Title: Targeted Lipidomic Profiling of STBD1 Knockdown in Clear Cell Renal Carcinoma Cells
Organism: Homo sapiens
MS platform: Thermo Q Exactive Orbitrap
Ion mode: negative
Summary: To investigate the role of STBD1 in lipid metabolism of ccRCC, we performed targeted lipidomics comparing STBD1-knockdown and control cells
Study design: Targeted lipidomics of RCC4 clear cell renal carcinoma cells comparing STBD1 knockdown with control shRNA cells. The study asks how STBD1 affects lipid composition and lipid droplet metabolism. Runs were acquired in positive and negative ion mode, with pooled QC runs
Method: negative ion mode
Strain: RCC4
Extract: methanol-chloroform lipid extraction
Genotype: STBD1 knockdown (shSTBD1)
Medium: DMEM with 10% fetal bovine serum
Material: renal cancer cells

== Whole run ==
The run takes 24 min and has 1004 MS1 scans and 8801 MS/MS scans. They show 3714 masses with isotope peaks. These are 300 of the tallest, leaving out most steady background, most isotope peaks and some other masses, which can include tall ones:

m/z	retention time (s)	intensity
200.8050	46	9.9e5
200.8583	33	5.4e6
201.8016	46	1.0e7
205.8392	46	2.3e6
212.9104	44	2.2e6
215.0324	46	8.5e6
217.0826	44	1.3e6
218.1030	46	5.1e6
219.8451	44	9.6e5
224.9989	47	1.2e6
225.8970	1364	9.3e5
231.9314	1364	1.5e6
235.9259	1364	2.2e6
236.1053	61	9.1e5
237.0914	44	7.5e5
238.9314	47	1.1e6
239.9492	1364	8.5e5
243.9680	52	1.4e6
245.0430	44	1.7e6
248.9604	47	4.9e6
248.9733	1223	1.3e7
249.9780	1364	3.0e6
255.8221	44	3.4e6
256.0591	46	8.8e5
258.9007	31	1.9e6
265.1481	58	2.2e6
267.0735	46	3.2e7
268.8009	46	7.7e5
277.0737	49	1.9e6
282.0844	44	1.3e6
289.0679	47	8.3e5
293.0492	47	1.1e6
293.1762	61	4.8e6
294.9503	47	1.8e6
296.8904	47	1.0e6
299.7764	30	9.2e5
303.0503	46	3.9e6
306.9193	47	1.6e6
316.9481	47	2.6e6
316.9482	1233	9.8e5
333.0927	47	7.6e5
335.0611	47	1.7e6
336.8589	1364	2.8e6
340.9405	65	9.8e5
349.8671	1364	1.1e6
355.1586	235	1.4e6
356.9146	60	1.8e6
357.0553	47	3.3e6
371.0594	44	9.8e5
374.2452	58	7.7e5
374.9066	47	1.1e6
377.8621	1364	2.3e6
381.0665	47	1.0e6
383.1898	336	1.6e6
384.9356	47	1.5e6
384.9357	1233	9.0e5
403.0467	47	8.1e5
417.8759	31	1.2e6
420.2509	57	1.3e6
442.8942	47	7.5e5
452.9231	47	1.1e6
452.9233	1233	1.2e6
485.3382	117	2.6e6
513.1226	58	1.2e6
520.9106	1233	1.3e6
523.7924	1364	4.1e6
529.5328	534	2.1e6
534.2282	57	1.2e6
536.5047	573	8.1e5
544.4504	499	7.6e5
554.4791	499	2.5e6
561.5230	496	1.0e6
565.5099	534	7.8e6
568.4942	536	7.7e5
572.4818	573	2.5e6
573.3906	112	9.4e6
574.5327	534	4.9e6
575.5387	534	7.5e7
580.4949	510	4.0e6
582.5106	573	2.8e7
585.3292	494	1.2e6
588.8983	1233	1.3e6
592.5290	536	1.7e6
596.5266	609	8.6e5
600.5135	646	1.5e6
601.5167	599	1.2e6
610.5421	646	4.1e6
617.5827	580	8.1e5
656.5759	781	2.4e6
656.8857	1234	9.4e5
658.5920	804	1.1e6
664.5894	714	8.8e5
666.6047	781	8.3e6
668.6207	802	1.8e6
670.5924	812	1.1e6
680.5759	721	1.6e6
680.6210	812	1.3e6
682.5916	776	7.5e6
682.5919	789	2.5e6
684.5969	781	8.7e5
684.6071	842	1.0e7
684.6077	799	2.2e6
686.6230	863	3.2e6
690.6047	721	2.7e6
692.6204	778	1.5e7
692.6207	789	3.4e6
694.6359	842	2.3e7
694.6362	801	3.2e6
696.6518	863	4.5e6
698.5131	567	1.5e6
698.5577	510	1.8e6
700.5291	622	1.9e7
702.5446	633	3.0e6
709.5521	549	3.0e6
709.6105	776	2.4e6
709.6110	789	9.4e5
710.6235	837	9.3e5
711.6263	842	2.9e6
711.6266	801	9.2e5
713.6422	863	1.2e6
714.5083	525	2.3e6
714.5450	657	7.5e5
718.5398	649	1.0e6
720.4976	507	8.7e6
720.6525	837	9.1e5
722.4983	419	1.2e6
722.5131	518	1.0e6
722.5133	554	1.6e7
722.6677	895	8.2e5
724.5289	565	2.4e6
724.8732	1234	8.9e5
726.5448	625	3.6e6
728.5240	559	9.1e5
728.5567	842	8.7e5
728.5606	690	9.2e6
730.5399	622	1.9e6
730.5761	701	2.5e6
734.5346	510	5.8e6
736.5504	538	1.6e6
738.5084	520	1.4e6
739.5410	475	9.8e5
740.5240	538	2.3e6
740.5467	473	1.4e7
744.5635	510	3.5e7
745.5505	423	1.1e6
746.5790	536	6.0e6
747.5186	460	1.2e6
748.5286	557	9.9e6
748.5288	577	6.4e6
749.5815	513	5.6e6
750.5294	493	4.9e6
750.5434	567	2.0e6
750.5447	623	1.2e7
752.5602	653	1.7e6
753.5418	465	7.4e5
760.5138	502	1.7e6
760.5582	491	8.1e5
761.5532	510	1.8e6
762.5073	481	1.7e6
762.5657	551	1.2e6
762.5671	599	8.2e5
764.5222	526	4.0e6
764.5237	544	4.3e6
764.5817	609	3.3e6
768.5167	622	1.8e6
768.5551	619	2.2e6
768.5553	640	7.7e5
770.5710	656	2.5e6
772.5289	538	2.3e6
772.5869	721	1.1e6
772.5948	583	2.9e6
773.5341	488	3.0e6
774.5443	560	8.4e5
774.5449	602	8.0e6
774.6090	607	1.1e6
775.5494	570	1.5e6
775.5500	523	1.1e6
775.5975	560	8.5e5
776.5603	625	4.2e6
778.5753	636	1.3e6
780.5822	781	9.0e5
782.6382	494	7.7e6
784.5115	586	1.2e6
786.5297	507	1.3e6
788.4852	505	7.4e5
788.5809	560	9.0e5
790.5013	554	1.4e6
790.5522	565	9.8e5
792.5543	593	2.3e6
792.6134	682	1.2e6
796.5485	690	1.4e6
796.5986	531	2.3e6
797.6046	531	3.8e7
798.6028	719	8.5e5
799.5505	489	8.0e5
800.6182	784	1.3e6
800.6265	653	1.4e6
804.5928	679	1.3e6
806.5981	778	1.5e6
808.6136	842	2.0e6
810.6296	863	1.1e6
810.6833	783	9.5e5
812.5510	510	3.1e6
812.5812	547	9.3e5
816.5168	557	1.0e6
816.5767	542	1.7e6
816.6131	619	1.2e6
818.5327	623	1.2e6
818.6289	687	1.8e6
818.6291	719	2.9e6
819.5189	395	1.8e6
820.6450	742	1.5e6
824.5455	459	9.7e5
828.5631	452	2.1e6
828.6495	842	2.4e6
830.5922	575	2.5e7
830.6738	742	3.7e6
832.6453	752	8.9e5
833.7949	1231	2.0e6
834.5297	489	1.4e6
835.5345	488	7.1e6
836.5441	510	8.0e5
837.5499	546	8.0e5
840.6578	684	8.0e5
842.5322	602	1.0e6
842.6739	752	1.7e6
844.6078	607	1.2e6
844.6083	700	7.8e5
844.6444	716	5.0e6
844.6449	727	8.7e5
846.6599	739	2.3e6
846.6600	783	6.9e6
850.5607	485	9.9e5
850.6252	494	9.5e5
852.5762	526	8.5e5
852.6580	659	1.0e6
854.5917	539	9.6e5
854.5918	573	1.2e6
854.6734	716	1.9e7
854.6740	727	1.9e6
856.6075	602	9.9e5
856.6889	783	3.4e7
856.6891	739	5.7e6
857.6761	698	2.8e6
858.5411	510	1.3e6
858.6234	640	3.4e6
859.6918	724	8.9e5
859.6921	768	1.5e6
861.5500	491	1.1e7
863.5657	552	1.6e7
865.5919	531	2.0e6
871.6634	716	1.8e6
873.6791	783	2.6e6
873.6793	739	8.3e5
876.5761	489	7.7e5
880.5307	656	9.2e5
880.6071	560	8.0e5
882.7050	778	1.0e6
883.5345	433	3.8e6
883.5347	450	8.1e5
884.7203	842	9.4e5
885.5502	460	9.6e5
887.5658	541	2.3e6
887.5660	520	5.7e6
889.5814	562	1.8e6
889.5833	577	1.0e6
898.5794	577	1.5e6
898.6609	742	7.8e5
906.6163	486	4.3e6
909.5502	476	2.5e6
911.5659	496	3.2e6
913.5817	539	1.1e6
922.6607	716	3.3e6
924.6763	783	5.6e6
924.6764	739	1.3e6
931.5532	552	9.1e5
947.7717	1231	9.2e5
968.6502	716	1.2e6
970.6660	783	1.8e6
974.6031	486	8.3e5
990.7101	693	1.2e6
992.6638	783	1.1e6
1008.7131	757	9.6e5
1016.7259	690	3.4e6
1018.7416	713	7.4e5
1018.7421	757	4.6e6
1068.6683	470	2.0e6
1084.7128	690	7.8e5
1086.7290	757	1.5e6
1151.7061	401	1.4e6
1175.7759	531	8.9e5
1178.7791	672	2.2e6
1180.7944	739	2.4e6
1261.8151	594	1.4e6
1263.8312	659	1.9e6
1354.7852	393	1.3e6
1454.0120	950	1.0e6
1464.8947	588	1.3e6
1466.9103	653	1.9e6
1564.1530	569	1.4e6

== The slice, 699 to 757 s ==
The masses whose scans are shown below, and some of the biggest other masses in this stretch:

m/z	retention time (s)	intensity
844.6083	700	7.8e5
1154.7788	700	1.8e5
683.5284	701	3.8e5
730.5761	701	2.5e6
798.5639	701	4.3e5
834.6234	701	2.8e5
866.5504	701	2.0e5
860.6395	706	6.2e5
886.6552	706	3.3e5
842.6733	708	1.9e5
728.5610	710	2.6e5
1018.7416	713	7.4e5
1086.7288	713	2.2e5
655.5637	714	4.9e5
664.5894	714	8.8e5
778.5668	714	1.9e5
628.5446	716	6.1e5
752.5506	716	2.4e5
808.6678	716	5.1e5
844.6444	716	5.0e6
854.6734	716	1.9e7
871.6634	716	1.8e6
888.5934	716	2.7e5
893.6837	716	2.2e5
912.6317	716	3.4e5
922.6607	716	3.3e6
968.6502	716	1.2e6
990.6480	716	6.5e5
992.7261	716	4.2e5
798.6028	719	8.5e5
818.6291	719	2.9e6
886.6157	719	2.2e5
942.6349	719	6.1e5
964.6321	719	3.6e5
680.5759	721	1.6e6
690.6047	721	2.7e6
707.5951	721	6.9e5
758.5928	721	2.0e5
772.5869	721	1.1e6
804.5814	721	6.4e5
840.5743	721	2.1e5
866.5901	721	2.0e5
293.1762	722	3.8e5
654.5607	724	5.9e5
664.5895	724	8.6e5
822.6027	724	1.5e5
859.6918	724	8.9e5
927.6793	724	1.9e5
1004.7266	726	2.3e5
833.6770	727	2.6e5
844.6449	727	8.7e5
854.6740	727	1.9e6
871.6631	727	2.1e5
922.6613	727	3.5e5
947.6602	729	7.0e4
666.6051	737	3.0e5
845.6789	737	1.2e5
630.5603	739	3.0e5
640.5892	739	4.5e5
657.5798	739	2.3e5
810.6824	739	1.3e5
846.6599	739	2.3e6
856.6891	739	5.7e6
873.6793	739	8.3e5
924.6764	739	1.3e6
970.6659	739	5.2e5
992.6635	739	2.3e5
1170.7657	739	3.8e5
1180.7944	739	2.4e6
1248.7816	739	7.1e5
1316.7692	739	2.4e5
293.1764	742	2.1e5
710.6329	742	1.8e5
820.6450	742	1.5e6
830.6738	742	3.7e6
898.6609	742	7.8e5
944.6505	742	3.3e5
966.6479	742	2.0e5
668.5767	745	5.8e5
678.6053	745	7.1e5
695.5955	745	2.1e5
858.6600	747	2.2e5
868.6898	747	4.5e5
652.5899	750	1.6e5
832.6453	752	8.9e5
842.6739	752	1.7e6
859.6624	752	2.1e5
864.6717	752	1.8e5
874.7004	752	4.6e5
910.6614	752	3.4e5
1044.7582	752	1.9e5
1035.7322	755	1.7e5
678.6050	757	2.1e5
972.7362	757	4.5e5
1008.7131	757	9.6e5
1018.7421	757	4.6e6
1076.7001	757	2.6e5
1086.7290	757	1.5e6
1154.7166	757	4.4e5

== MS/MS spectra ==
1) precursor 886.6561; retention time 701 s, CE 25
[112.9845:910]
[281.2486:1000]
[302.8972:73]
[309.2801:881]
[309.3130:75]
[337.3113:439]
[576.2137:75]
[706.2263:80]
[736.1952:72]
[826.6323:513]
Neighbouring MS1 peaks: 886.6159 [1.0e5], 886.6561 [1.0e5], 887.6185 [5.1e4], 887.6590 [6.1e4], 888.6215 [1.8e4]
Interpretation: Lipid: PC 40:2 (C48H92NO8P, [M+HCOO]-).
Peak formulas, by exact mass:
826.6323 C47H89NO8P- (loss of C2H4O2)
337.3113 C22H41O2-
309.2801 C20H37O2-
281.2486 C18H33O2-

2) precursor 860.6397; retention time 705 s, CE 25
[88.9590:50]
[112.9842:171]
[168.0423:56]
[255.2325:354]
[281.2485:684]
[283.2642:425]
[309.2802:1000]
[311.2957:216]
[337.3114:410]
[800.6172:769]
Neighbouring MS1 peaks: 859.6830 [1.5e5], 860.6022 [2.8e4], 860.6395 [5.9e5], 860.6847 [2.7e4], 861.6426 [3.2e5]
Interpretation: Level 3: PC 38:1 | C46H90NO8P | [M+HCOO]-.
Peak formulas, by exact mass:
800.6172 C45H87NO8P- (loss of C2H4O2)
337.3114 C22H41O2-
311.2957 C20H39O2-
309.2802 C20H37O2-
283.2642 C18H35O2-
281.2485 C18H33O2-
255.2325 C16H31O2-
168.0423 C4H11NO4P-

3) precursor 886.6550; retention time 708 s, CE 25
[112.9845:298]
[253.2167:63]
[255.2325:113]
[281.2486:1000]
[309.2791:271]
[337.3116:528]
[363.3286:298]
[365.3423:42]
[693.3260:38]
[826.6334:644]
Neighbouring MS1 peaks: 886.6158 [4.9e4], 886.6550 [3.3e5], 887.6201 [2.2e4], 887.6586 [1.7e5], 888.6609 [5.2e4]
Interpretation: Fragments are those of a phosphatidylcholine. Mass fits PC 40:2, C48H92NO8P, as [M+HCOO]-. Sum composition; the individual chains are not resolved.
Peak formulas, by exact mass:
826.6334 C47H89NO8P- (loss of C2H4O2)
365.3423 C24H45O2-
337.3116 C22H41O2-
309.2791 C20H37O2-
281.2486 C18H33O2-
255.2325 C16H31O2-
253.2167 C16H29O2-

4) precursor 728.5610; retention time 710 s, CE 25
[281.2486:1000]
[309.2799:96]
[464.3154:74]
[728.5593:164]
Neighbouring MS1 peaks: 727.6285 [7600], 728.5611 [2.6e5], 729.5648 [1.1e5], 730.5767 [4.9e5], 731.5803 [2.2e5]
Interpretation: C41H79NO7P-; most likely C41H80NO7P as [M-H]-. No structure assigned. Estimated probability 0.99.
Peak formulas, by exact mass:
728.5593 precursor
464.3154 C23H47NO6P-
309.2799 C20H37O2-
281.2486 C18H33O2-

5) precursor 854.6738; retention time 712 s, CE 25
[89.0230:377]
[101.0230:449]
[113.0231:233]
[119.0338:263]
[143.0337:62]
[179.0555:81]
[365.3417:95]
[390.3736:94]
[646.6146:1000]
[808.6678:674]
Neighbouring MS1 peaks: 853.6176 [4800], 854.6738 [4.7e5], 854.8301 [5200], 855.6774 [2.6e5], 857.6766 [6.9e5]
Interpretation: Composition C49H92NO10-; not identified further. Estimated probability 1.00.
Peak formulas, by exact mass:
808.6678 C48H90NO8- (loss of CH2O2)
646.6146 C42H80NO3-
390.3736 C26H48NO-
365.3417 C24H45O2-
179.0555 C6H11O6-

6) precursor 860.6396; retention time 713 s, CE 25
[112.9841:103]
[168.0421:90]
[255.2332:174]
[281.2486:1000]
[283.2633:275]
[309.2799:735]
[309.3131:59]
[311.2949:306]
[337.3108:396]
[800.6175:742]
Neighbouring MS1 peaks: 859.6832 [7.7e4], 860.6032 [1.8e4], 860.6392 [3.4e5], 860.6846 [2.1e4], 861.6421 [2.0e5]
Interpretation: Level 3: PC 38:1 | C46H90NO8P | [M+HCOO]-.
Peak formulas, by exact mass:
800.6175 C45H87NO8P- (loss of C2H4O2)
337.3108 C22H41O2-
311.2949 C20H39O2-
309.2799 C20H37O2-
283.2633 C18H35O2-
281.2486 C18H33O2-
255.2332 C16H31O2-
168.0421 C4H11NO4P-

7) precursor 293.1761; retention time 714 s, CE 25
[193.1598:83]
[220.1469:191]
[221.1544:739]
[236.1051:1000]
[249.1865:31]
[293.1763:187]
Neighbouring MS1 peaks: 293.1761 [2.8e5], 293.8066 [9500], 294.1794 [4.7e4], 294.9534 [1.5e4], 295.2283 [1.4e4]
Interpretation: Composition C17H25O4-; not identified further. Estimated probability 1.00.
Peak formulas, by exact mass:
293.1763 precursor
236.1051 C13H16O4-•
221.1544 C14H21O2- (loss of C3H4O2)
220.1469 C14H20O2-•
193.1598 C13H21O-

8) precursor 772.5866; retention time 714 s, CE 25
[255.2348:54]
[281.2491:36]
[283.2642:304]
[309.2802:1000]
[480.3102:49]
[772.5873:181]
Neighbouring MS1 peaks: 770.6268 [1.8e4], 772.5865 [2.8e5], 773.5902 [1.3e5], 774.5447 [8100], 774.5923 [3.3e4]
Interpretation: Level 3: PE 18:0_20:1 | C43H84NO8P | [M-H]-.
Peak formulas, by exact mass:
772.5873 precursor
480.3102 C23H47NO7P-
309.2802 C20H37O2-
283.2642 C18H35O2-

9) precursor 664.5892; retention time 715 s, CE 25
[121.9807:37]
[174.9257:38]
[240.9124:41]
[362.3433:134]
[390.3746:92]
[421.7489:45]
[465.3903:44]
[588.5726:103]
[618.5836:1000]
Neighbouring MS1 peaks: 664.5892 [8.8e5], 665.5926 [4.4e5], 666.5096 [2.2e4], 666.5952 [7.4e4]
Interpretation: Composition C41H78NO5-; not identified further. Estimated probability 1.00. Likely class: Sphingolipids.
Peak formulas, by exact mass:
618.5836 C40H76NO3- (loss of CH2O2)
588.5726 C39H74NO2- (loss of C2H4O3)
390.3746 C26H48NO-
362.3433 C24H44NO-

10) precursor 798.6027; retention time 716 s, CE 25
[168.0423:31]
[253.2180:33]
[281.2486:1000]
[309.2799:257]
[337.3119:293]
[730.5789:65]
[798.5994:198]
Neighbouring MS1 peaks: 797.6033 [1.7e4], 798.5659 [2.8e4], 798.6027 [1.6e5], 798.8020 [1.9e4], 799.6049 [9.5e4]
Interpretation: [M-H]- of PE 40:2, C45H86NO8P (rule-based lipid annotation).
Peak formulas, by exact mass:
798.5994 precursor
337.3119 C22H41O2-
309.2799 C20H37O2-
281.2486 C18H33O2-

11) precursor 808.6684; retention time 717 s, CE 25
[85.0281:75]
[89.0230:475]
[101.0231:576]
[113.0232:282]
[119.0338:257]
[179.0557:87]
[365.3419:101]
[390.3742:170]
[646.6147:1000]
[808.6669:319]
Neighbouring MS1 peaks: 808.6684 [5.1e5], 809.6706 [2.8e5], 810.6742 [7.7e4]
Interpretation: Elutes with scan 5, and together they fit one molecule, C48H91NO8, as [M+HCOO]- there and [M-H]- here. [M-H]- of HexCer 42:2;O2, C48H91NO8.

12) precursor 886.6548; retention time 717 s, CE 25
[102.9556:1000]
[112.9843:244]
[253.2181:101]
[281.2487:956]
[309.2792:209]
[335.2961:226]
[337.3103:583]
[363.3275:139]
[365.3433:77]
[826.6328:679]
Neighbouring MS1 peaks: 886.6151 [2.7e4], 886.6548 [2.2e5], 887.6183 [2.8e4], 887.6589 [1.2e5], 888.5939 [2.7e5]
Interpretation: Fragments are those of a phosphatidylcholine. Mass fits PC 40:2, C48H92NO8P, as [M+HCOO]-. Sum composition; the individual chains are not resolved.
Peak formulas, by exact mass:
826.6328 C47H89NO8P- (loss of C2H4O2)
365.3433 C24H45O2-
363.3275 C24H43O2-
337.3103 C22H41O2-
335.2961 C22H39O2-
309.2792 C20H37O2-
281.2487 C18H33O2-
253.2181 C16H29O2-

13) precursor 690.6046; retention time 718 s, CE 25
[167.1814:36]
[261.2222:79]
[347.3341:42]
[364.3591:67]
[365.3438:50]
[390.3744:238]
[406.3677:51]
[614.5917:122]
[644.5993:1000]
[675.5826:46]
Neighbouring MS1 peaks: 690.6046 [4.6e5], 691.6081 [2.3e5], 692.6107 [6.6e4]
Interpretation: Composition C43H80NO5-; not identified further. Estimated probability 1.00.
Peak formulas, by exact mass:
644.5993 C42H78NO3- (loss of CH2O2)
390.3744 C26H48NO-
364.3591 C24H46NO-
261.2222 C18H29O-

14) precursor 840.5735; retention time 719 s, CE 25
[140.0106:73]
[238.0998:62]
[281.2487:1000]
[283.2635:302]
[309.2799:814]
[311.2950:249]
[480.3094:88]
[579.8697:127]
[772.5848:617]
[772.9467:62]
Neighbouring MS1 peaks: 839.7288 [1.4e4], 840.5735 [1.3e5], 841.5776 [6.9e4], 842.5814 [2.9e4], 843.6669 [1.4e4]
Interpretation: Elutes with scan 8, and the two masses fit one molecule, C43H84NO8P, as [M-H]- there and [M-H+HCOONa]- here. Likely the lipid PE 38:1 (C43H84NO8P, [M-H+HCOONa]-). Another ion of the same compound would help confirm this. Estimated probability 0.87.
Peak formulas, by exact mass:
480.3094 C23H47NO7P-
311.2950 C20H39O2-
309.2799 C20H37O2-
283.2635 C18H35O2-
281.2487 C18H33O2-

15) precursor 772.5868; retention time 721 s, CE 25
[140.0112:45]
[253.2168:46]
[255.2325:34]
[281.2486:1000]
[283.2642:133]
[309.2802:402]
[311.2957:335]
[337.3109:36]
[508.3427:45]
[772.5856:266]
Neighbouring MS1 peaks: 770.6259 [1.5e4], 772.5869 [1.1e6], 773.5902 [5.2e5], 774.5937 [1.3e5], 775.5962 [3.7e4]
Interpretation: [M-H]- of PE 38:1, C43H84NO8P (rule-based lipid annotation).
Peak formulas, by exact mass:
772.5856 precursor
311.2957 C20H39O2-
309.2802 C20H37O2-
283.2642 C18H35O2-
281.2486 C18H33O2-
253.2168 C16H29O2-
140.0112 C2H7NO4P-

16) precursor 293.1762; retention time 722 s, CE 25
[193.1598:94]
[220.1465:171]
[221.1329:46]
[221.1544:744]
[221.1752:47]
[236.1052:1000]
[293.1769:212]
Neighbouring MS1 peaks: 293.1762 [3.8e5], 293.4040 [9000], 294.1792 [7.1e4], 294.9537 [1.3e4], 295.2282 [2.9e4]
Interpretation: Composition C17H25O4-; not identified further. Estimated probability 1.00.
Peak formulas, by exact mass:
293.1769 precursor
236.1052 C13H16O4-•
221.1544 C14H21O2- (loss of C3H4O2)
221.1329 C17H17-
220.1465 C14H20O2-•
193.1598 C13H21O-

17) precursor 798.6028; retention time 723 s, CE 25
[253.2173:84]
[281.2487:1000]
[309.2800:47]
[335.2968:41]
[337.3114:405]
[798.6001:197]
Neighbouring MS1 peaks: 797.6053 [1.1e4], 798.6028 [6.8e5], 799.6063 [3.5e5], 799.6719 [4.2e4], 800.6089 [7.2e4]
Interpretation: Level 3: PE 18:1_22:1 | C45H86NO8P | [M-H]-.
Peak formulas, by exact mass:
798.6001 precursor
337.3114 C22H41O2-
309.2800 C20H37O2-
281.2487 C18H33O2-
253.2173 C16H29O2-

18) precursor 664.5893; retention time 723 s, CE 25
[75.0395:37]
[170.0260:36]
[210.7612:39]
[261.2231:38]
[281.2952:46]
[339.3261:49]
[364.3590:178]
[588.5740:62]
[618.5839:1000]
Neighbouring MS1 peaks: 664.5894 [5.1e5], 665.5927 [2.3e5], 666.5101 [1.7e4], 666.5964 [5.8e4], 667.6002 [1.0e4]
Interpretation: Composition C41H78NO5-; not identified further. Estimated probability 1.00.
Peak formulas, by exact mass:
618.5839 C40H76NO3- (loss of CH2O2)
588.5740 C39H74NO2- (loss of C2H4O3)
364.3590 C24H46NO-
339.3261 C22H43O2-

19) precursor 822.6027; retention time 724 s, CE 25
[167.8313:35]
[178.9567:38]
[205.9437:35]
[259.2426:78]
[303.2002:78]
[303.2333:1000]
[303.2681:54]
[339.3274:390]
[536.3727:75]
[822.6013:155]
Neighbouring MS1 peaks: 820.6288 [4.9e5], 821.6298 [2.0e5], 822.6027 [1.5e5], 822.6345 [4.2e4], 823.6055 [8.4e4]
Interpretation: C47H85NO8P-; most likely C47H86NO8P as [M-H]-. No structure assigned. Estimated probability 0.97. Likely class: Glycerophospholipids.
Peak formulas, by exact mass:
822.6013 precursor
536.3727 C27H55NO7P-
339.3274 C22H43O2-
303.2333 C20H31O2-
259.2426 C19H31-

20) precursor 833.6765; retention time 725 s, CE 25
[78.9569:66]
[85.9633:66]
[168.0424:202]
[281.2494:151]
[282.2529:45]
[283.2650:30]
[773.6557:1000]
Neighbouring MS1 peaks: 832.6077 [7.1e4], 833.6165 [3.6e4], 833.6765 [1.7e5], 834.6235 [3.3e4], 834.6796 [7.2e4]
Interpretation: Lipid: SM 40:0;O2 (C45H93N2O6P, [M+HCOO]-).
Peak formulas, by exact mass:
773.6557 C44H90N2O6P- (loss of C2H4O2)
281.2494 C18H33O2-
168.0424 C4H11NO4P-

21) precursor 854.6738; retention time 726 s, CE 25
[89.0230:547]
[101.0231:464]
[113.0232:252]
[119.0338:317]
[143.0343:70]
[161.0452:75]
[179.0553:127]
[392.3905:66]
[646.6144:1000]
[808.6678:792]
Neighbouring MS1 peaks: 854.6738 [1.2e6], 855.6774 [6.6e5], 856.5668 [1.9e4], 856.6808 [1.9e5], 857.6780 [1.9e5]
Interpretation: Composition C49H92NO10-; not identified further. Estimated probability 1.00.
Peak formulas, by exact mass:
808.6678 C48H90NO8- (loss of CH2O2)
646.6144 C42H80NO3-
392.3905 C26H50NO-
179.0553 C6H11O6-
161.0452 C6H9O5-
143.0343 C6H7O4-

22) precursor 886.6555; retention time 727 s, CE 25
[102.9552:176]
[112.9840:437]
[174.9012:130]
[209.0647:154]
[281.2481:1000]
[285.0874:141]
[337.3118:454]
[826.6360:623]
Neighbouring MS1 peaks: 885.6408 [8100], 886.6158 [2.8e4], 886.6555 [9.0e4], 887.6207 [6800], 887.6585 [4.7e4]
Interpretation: [M+HCOO]- of PC 18:1_22:1, C48H92NO8P (rule-based lipid annotation). Double-bond positions are not determined.
Peak formulas, by exact mass:
337.3118 C22H41O2-
281.2481 C18H33O2-

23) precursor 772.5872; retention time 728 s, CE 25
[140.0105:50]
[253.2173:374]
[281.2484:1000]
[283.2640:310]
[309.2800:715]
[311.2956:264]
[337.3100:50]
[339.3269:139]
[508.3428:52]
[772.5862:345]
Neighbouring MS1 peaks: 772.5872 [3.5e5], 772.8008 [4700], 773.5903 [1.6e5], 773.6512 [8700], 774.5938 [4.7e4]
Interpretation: [M-H]- of PE 38:1, C43H84NO8P (rule-based lipid annotation).
Peak formulas, by exact mass:
772.5862 precursor
339.3269 C22H43O2-
311.2956 C20H39O2-
309.2800 C20H37O2-
283.2640 C18H35O2-
281.2484 C18H33O2-
253.2173 C16H29O2-

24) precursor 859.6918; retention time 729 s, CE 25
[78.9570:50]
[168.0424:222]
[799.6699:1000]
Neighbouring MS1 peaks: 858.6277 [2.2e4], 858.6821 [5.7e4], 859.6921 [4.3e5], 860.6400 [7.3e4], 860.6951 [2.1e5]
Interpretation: Level 3: SM 42:1;O2 | C47H95N2O6P | [M+HCOO]-.
Peak formulas, by exact mass:
799.6699 C46H92N2O6P- (loss of C2H4O2)
168.0424 C4H11NO4P-

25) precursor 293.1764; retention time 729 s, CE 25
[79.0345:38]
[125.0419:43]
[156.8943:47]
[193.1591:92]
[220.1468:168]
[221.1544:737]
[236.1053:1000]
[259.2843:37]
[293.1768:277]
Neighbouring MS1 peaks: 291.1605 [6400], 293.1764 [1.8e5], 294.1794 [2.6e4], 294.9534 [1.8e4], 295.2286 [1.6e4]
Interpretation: C17H25O4-; most likely C17H26O4 as [M-H]-. No structure assigned. Estimated probability 0.98.
Peak formulas, by exact mass:
293.1768 precursor
236.1053 C13H16O4-•
221.1544 C14H21O2- (loss of C3H4O2)
220.1468 C14H20O2-•
193.1591 C13H21O-
Ranked candidates for C17H26O4 [M-H]-:
CC(C)(C)C1=CC(O)(CCC(=O)O)C=C(C(C)(C)C)C1=O (36%)
CCOC(=O)C1=CC(O)(C(C)(C)C)C(=O)C(C(C)(C)C)=C1 (4%)
(3,5-ditert-butyl-4-hydroxyphenyl) 3-hydroxypropanoate, CC(C)(C)c1cc(OC(=O)CCO)cc(C(C)(C)C)c1O (4%)
other (56%)

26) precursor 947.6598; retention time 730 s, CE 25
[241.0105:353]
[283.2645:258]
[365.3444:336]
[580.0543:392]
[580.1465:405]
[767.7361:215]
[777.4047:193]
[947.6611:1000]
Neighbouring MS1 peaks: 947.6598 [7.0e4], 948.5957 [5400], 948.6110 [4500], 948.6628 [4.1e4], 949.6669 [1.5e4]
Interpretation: Fragments are those of a phosphatidylinositol. Mass fits PI 18:0_24:1, C51H97O13P, as [M-H]-.
Peak formulas, by exact mass:
947.6611 precursor
283.2645 C18H35O2-

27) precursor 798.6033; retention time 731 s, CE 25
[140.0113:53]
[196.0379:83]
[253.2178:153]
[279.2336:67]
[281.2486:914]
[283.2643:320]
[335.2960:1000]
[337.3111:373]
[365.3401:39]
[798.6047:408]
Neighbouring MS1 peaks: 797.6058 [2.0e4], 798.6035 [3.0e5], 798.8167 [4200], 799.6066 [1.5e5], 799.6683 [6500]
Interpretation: Fragments are those of a phosphatidylethanolamine. Mass fits PE 40:2, C45H86NO8P, as [M-H]-.
Peak formulas, by exact mass:
798.6047 precursor
337.3111 C22H41O2-
335.2960 C22H39O2-
283.2643 C18H35O2-
281.2486 C18H33O2-
279.2336 C18H31O2-
253.2178 C16H29O2-
196.0379 C5H11NO5P-
140.0113 C2H7NO4P-

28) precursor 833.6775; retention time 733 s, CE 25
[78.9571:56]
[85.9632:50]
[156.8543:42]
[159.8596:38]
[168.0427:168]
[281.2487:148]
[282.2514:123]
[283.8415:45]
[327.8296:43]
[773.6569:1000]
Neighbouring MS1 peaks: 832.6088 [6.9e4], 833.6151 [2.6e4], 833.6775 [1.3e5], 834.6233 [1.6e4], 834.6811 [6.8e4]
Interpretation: sphingomyelin; SM 40:0;O2; C45H93N2O6P; [M+HCOO]-.
Peak formulas, by exact mass:
281.2487 C18H33O2-
168.0427 C4H11NO4P-

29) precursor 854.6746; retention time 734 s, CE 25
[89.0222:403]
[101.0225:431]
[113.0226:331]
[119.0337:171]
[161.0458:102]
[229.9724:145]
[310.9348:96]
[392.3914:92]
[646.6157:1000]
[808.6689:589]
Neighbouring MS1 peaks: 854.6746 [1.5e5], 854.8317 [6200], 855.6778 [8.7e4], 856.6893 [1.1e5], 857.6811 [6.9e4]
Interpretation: Composition C49H92NO10-; not identified further. Estimated probability 1.00.
Peak formulas, by exact mass:
808.6689 C48H90NO8- (loss of CH2O2)
646.6157 C42H80NO3-
161.0458 C6H9O5-

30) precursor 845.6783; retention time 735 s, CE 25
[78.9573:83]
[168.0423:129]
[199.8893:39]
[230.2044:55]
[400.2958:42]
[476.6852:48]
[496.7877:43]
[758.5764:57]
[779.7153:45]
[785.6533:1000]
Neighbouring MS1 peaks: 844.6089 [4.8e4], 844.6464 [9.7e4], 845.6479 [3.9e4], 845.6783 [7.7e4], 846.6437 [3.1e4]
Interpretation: sphingomyelin; SM 41:1;O2; C46H93N2O6P; [M+HCOO]-.
Peak formulas, by exact mass:
785.6533 C45H90N2O6P- (loss of C2H4O2)
168.0423 C4H11NO4P-

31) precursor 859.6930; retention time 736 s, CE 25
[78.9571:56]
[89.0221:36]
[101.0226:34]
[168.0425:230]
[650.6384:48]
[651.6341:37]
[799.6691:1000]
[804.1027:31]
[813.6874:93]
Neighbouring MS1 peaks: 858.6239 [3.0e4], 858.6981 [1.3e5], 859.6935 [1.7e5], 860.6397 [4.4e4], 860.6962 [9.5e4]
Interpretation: Level 3: SM 42:1;O2 | C47H95N2O6P | [M+HCOO]-. Only the total of carbons and double bonds is known.
Peak formulas, by exact mass:
813.6874 C47H94N2O6P- (loss of CH2O2)
799.6691 C46H92N2O6P- (loss of C2H4O2)
168.0425 C4H11NO4P-

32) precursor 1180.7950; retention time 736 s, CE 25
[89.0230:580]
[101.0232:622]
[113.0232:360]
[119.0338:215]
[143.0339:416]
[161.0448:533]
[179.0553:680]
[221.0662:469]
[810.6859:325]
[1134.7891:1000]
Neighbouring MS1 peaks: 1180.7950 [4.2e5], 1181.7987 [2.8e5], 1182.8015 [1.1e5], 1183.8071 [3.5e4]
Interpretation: Composition C61H114NO20-; not identified further. Estimated probability 0.98. Likely class: Sphingolipids.
Peak formulas, by exact mass:
1134.7891 C60H112NO18- (loss of CH2O2)
221.0662 C8H13O7-
179.0553 C6H11O6-
161.0448 C6H9O5-

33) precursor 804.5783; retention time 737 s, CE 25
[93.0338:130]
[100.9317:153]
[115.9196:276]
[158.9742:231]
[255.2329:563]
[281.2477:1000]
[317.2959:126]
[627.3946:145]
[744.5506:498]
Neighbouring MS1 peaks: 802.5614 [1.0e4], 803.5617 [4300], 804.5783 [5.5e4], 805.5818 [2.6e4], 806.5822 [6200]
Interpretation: phosphatidylcholine; PC 16:0_18:1; C42H82NO8P; [M+HCOO]-.
Peak formulas, by exact mass:
281.2477 C18H33O2-
255.2329 C16H31O2-
93.0338 C6H5O-

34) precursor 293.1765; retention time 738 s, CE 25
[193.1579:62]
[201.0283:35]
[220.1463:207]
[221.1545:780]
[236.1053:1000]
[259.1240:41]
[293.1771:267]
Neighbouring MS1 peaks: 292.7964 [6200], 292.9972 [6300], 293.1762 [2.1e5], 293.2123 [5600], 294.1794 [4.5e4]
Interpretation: C17H25O4-; most likely C17H26O4 as [M-H]-. No structure assigned. Estimated probability 0.98.
Peak formulas, by exact mass:
293.1771 precursor
236.1053 C13H16O4-•
221.1545 C14H21O2- (loss of C3H4O2)
220.1463 C14H20O2-•
Ranked candidates for C17H26O4 [M-H]-:
CC(C)(C)C1=CC(O)(CCC(=O)O)C=C(C(C)(C)C)C1=O (37%)
CCOC(=O)C1=CC(O)(C(C)(C)C)C(=O)C(C(C)(C)C)=C1 (4%)
(3,5-ditert-butyl-4-hydroxyphenyl) 3-hydroxypropanoate, CC(C)(C)c1cc(OC(=O)CCO)cc(C(C)(C)C)c1O (4%)
other (55%)

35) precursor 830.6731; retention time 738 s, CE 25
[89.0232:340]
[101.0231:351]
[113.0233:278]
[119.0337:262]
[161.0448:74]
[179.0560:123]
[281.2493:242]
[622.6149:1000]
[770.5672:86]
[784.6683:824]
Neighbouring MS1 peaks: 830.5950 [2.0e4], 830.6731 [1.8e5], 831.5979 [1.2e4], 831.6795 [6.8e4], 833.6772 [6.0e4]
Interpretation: Composition C47H92NO10-; not identified further. Estimated probability 0.99. Likely class: Sphingolipids.
Peak formulas, by exact mass:
784.6683 C46H90NO8- (loss of CH2O2)
622.6149 C40H80NO3-
281.2493 C18H33O2-
179.0560 C6H11O6-
161.0448 C6H9O5-

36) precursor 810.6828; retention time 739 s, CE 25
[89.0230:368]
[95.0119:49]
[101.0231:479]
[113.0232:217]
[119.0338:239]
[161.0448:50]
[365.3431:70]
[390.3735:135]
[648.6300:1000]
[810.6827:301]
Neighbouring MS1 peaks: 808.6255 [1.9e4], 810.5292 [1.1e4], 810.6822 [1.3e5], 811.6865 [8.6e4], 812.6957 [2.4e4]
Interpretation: [M-H]- of HexCer 42:1;O2, C48H93NO8.

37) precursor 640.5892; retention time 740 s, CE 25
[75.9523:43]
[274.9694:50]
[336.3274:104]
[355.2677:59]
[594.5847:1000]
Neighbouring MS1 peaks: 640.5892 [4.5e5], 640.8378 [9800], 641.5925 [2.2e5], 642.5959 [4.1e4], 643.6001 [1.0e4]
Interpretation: Composition C39H78NO5-; not identified further. Estimated probability 0.99. Likely class: Sphingolipids.
Peak formulas, by exact mass:
594.5847 C38H76NO3- (loss of CH2O2)
336.3274 C22H42NO-

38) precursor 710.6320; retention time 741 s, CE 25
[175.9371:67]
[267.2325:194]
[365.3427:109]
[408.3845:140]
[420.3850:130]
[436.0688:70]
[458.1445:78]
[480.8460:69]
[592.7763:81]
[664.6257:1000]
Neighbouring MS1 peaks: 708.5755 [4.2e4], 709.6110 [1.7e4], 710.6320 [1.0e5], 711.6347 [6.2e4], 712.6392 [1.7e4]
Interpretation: Composition C43H84NO6-; not identified further. Estimated probability 1.00. Likely class: Sphingolipids.
Peak formulas, by exact mass:
664.6257 C42H82NO4- (loss of CH2O2)
420.3850 C27H50NO2-
408.3845 C26H50NO2-
365.3427 C24H45O2-
267.2325 C17H31O2-

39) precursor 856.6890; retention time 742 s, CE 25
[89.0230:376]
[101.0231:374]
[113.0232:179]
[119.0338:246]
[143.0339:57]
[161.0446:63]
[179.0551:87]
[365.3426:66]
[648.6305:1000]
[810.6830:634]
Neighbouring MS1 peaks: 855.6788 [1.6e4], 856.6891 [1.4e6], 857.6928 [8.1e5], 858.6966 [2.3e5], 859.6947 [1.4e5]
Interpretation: Elutes with scan 36, and together they fit one molecule, C48H93NO8, as [M-H]- there and [M+HCOO]- here. The ion is then C49H94NO10-.
Peak formulas, by exact mass:
810.6830 C48H92NO8- (loss of CH2O2)
648.6305 C42H82NO3-
365.3426 C24H45O2-
179.0551 C6H11O6-
161.0446 C6H9O5-

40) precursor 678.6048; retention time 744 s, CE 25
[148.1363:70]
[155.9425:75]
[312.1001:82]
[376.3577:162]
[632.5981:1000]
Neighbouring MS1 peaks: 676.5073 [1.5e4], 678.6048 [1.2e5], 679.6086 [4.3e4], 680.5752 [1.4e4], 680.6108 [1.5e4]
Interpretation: Composition C42H80NO5-; not identified further. Estimated probability 0.98.
Peak formulas, by exact mass:
632.5981 C41H78NO3- (loss of CH2O2)
376.3577 C25H46NO-

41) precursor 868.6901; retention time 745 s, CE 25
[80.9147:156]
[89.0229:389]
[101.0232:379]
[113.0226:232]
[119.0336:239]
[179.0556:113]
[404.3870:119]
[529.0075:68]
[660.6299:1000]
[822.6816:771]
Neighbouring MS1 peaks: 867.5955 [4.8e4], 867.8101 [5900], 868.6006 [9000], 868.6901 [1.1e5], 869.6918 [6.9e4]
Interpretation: Composition C50H94NO10-; not identified further. Estimated probability 0.99.
Peak formulas, by exact mass:
822.6816 C49H92NO8- (loss of CH2O2)
660.6299 C43H82NO3-
179.0556 C6H11O6-

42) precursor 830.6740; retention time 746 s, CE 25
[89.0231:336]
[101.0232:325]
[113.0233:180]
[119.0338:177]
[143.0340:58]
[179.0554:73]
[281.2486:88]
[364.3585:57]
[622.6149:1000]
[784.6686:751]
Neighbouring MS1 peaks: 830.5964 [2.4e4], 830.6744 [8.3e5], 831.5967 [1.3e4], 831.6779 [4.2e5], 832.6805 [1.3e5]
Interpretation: Composition C47H92NO10-; not identified further. Estimated probability 0.99. Likely class: Sphingolipids.
Peak formulas, by exact mass:
784.6686 C46H90NO8- (loss of CH2O2)
622.6149 C40H80NO3-
364.3585 C24H46NO-
281.2486 C18H33O2-
179.0554 C6H11O6-
143.0340 C6H7O4-

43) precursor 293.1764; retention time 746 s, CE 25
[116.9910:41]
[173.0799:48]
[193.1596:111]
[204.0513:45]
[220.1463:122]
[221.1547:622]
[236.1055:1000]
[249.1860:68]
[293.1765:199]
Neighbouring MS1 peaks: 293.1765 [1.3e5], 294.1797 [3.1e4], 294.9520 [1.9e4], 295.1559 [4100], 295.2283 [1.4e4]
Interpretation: C17H25O4-; most likely C17H26O4 as [M-H]-. No structure assigned. Estimated probability 0.97.
Peak formulas, by exact mass:
293.1765 precursor
249.1860 C16H25O2- (loss of CO2)
236.1055 C13H16O4-•
221.1547 C14H21O2- (loss of C3H4O2)
220.1463 C14H20O2-•
193.1596 C13H21O-
Ranked candidates for C17H26O4 [M-H]-:
CC(C)(C)C1=CC(O)(CCC(=O)O)C=C(C(C)(C)C)C1=O (36%)
CCOC(=O)C1=CC(O)(C(C)(C)C)C(=O)C(C(C)(C)C)=C1 (4%)
(3,5-ditert-butyl-4-hydroxyphenyl) 3-hydroxypropanoate, CC(C)(C)c1cc(OC(=O)CCO)cc(C(C)(C)C)c1O (4%)
other (56%)

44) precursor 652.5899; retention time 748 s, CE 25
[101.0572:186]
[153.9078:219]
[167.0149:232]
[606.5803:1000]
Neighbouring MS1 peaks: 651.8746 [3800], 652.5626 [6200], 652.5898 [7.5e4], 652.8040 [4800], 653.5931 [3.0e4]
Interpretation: Tentative composition C40H78NO5-.

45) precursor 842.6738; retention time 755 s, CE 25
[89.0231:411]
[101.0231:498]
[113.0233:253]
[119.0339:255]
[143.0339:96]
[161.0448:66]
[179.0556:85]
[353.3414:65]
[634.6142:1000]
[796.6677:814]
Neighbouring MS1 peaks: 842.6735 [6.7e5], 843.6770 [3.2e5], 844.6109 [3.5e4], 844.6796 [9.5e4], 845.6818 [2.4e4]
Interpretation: Composition C48H92NO10-; not identified further. Estimated probability 0.99.
Peak formulas, by exact mass:
796.6677 C47H90NO8- (loss of CH2O2)
634.6142 C41H80NO3-
179.0556 C6H11O6-
161.0448 C6H9O5-

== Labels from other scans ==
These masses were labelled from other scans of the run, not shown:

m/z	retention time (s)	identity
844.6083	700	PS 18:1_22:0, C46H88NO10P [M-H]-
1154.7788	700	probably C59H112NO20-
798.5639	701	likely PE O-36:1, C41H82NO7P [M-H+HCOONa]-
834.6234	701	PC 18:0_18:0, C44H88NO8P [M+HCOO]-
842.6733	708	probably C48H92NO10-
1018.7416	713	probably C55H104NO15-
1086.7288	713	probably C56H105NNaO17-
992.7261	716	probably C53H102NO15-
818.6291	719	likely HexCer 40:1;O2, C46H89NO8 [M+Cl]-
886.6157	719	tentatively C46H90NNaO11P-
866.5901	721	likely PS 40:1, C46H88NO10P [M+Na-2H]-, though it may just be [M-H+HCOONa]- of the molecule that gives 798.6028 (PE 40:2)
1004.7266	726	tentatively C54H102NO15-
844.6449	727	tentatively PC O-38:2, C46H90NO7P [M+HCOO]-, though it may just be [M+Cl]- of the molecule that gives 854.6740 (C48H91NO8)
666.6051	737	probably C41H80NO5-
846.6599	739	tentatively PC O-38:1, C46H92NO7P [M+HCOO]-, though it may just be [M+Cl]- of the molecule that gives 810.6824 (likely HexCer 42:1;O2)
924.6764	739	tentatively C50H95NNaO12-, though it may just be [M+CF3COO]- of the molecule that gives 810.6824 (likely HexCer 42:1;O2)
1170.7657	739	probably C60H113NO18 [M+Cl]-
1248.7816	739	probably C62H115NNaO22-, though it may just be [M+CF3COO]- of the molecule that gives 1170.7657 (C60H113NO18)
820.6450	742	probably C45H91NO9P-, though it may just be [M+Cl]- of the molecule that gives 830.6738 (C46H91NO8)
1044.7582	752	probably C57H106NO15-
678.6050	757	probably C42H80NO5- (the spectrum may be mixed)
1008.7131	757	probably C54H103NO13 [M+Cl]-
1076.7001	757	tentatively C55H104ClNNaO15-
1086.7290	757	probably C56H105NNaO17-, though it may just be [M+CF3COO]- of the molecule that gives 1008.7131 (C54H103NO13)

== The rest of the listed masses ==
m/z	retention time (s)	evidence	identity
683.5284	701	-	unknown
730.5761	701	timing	probably [M-H]- of the molecule that gives 798.5639 (likely PE O-36:1)
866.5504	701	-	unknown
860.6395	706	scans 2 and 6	PC 38:1, C46H90NO8P [M+HCOO]-
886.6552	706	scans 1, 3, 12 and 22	PC 40:2, C48H92NO8P [M+HCOO]-
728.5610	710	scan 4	probably C41H80NO7P [M-H]-
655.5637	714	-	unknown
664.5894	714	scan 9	C41H78NO5-
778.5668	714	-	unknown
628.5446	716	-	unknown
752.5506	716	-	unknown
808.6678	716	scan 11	likely HexCer 42:2;O2, C48H91NO8 [M-H]-
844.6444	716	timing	probably [M+Cl]- of the molecule that gives 808.6678 (likely HexCer 42:2;O2)
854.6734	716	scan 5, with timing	probably [M+HCOO]- of the molecule that gives 808.6678 (likely HexCer 42:2;O2)
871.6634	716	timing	probably [M+NO3]- of the molecule that gives 808.6678 (likely HexCer 42:2;O2)
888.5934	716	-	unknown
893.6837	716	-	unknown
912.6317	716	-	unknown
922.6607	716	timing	probably [M+CF3COO]- of the molecule that gives 808.6678 (likely HexCer 42:2;O2)
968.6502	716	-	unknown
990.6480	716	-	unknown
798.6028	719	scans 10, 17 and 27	PE 40:2, C45H86NO8P [M-H]-
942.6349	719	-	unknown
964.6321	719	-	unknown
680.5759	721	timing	probably [M+Cl]- of the molecule that gives 690.6047 (C42H79NO3)
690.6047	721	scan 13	C43H80NO5-, which with 680.5759, 707.5951 and 758.5928 fits [M+HCOO]- of C42H79NO3
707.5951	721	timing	probably [M+NO3]- of the molecule that gives 690.6047 (C42H79NO3)
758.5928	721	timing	probably [M+HCOO+HCOONa]- of the molecule that gives 690.6047 (C42H79NO3)
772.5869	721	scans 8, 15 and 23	PE 18:0_20:1, C43H84NO8P [M-H]-
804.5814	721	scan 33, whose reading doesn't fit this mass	unknown
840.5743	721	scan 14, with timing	probably [M-H+HCOONa]- of the molecule that gives 772.5869 (PE 18:0_20:1)
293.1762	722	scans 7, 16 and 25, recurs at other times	probably C17H26O4 [M-H]- (perhaps background, or a peak's tail)
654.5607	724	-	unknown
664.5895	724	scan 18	C41H78NO5-
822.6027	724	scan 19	probably C47H86NO8P [M-H]-
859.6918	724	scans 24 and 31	SM 42:1;O2, C47H95N2O6P [M+HCOO]-
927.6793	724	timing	probably [M+HCOO+HCOONa]- of the molecule that gives 859.6918 (SM 42:1;O2)
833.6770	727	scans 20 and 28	SM 40:0;O2, C45H93N2O6P [M+HCOO]-
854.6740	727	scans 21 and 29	C49H92NO10-, which with 871.6631 and 922.6613 fits [M+HCOO]- of C48H91NO8
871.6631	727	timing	probably [M+NO3]- of the molecule that gives 854.6740 (C48H91NO8)
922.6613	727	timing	probably [M+HCOO+HCOONa]- of the molecule that gives 854.6740 (C48H91NO8)
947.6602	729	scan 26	PI 18:0_24:1, C51H97O13P [M-H]-
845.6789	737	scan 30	SM 41:1;O2, C46H93N2O6P [M+HCOO]-
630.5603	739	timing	probably [M+Cl]- of the molecule that gives 640.5892 (C38H77NO3)
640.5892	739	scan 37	C39H78NO5-, which with 630.5603 and 657.5798 fits [M+HCOO]- of C38H77NO3
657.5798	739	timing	probably [M+NO3]- of the molecule that gives 640.5892 (C38H77NO3)
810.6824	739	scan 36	likely HexCer 42:1;O2, C48H93NO8 [M-H]-
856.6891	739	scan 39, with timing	probably [M+HCOO]- of the molecule that gives 810.6824 (likely HexCer 42:1;O2)
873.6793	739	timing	probably [M+NO3]- of the molecule that gives 810.6824 (likely HexCer 42:1;O2)
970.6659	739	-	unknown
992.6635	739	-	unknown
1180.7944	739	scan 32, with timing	probably [M+HCOO]- of the molecule that gives 1170.7657 (C60H113NO18)
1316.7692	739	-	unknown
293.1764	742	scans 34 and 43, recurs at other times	probably C17H26O4 [M-H]- (perhaps background, or a peak's tail)
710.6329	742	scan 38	C43H84NO6-
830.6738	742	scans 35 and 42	C47H92NO10-, which with 898.6609 fits [M+HCOO]- of C46H91NO8
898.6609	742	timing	probably [M+HCOO+HCOONa]- of the molecule that gives 830.6738 (C46H91NO8)
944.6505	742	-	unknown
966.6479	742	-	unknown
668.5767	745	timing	probably [M+Cl]- of the molecule that gives 678.6053 (C41H79NO3)
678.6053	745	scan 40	C42H80NO5-, which with 668.5767 and 695.5955 fits [M+HCOO]- of C41H79NO3
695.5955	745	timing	probably [M+NO3]- of the molecule that gives 678.6053 (C41H79NO3)
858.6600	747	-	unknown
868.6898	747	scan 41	C50H94NO10-
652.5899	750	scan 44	tentatively C40H78NO5-
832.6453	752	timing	probably [M+Cl]- of the molecule that gives 842.6739 (C47H91NO8)
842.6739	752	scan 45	C48H92NO10-, which with 832.6453, 859.6624 and 910.6614 fits [M+HCOO]- of C47H91NO8
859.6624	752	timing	probably [M+NO3]- of the molecule that gives 842.6739 (C47H91NO8)
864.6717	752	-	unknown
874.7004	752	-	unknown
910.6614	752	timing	probably [M+HCOO+HCOONa]- of the molecule that gives 842.6739 (C47H91NO8)
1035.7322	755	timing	probably [M+NO3]- of the molecule that gives 1008.7131 (C54H103NO13)
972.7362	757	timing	probably [M-H]- of the molecule that gives 1008.7131 (C54H103NO13)
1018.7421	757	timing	probably [M+HCOO]- of the molecule that gives 1008.7131 (C54H103NO13)
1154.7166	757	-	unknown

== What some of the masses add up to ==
- At 701 s, 2 masses probably come from one molecule, likely PE O-36:1 (C41H82NO7P): 798.5639 [M-H+HCOONa]- and 730.5761 [M-H]-.
- At 716 s, 5 masses probably come from one molecule, likely HexCer 42:2;O2 (C48H91NO8): 808.6678 [M-H]-, 854.6734 [M+HCOO]-, 844.6444 [M+Cl]-, 871.6634 [M+NO3]- and 922.6607 [M+CF3COO]-.
- At 721 s, 2 masses probably come from one molecule, PE 18:0_20:1 (C43H84NO8P): 772.5869 [M-H]- and 840.5743 [M-H+HCOONa]-.
- At 721 s, 4 masses probably come from one molecule, C42H79NO3: 690.6047 [M+HCOO]-, 680.5759 [M+Cl]-, 707.5951 [M+NO3]- and 758.5928 [M+HCOO+HCOONa]-.
- At 724 s, 2 masses probably come from one molecule, SM 42:1;O2 (C47H95N2O6P): 859.6918 [M+HCOO]- and 927.6793 [M+HCOO+HCOONa]-.
- At 727 s, 3 masses probably come from one molecule, C48H91NO8: 854.6740 [M+HCOO]-, 871.6631 [M+NO3]- and 922.6613 [M+HCOO+HCOONa]-.
- At 739 s, 3 masses probably come from one molecule, likely HexCer 42:1;O2 (C48H93NO8): 810.6824 [M-H]-, 856.6891 [M+HCOO]- and 873.6793 [M+NO3]-.
- At 739 s, 2 masses probably come from one molecule, C60H113NO18: 1170.7657 [M+Cl]- and 1180.7944 [M+HCOO]-.
- At 739 s, 3 masses probably come from one molecule, C38H77NO3: 640.5892 [M+HCOO]-, 630.5603 [M+Cl]- and 657.5798 [M+NO3]-.
- At 742 s, 2 masses probably come from one molecule, C46H91NO8: 830.6738 [M+HCOO]- and 898.6609 [M+HCOO+HCOONa]-.
- At 745 s, 3 masses probably come from one molecule, C41H79NO3: 678.6053 [M+HCOO]-, 668.5767 [M+Cl]- and 695.5955 [M+NO3]-.
- At 752 s, 4 masses probably come from one molecule, C47H91NO8: 842.6739 [M+HCOO]-, 832.6453 [M+Cl]-, 859.6624 [M+NO3]- and 910.6614 [M+HCOO+HCOONa]-.
- At 757 s, 4 masses probably come from one molecule, C54H103NO13: 1008.7131 [M+Cl]-, 972.7362 [M-H]-, 1018.7421 [M+HCOO]- and 1035.7322 [M+NO3]-.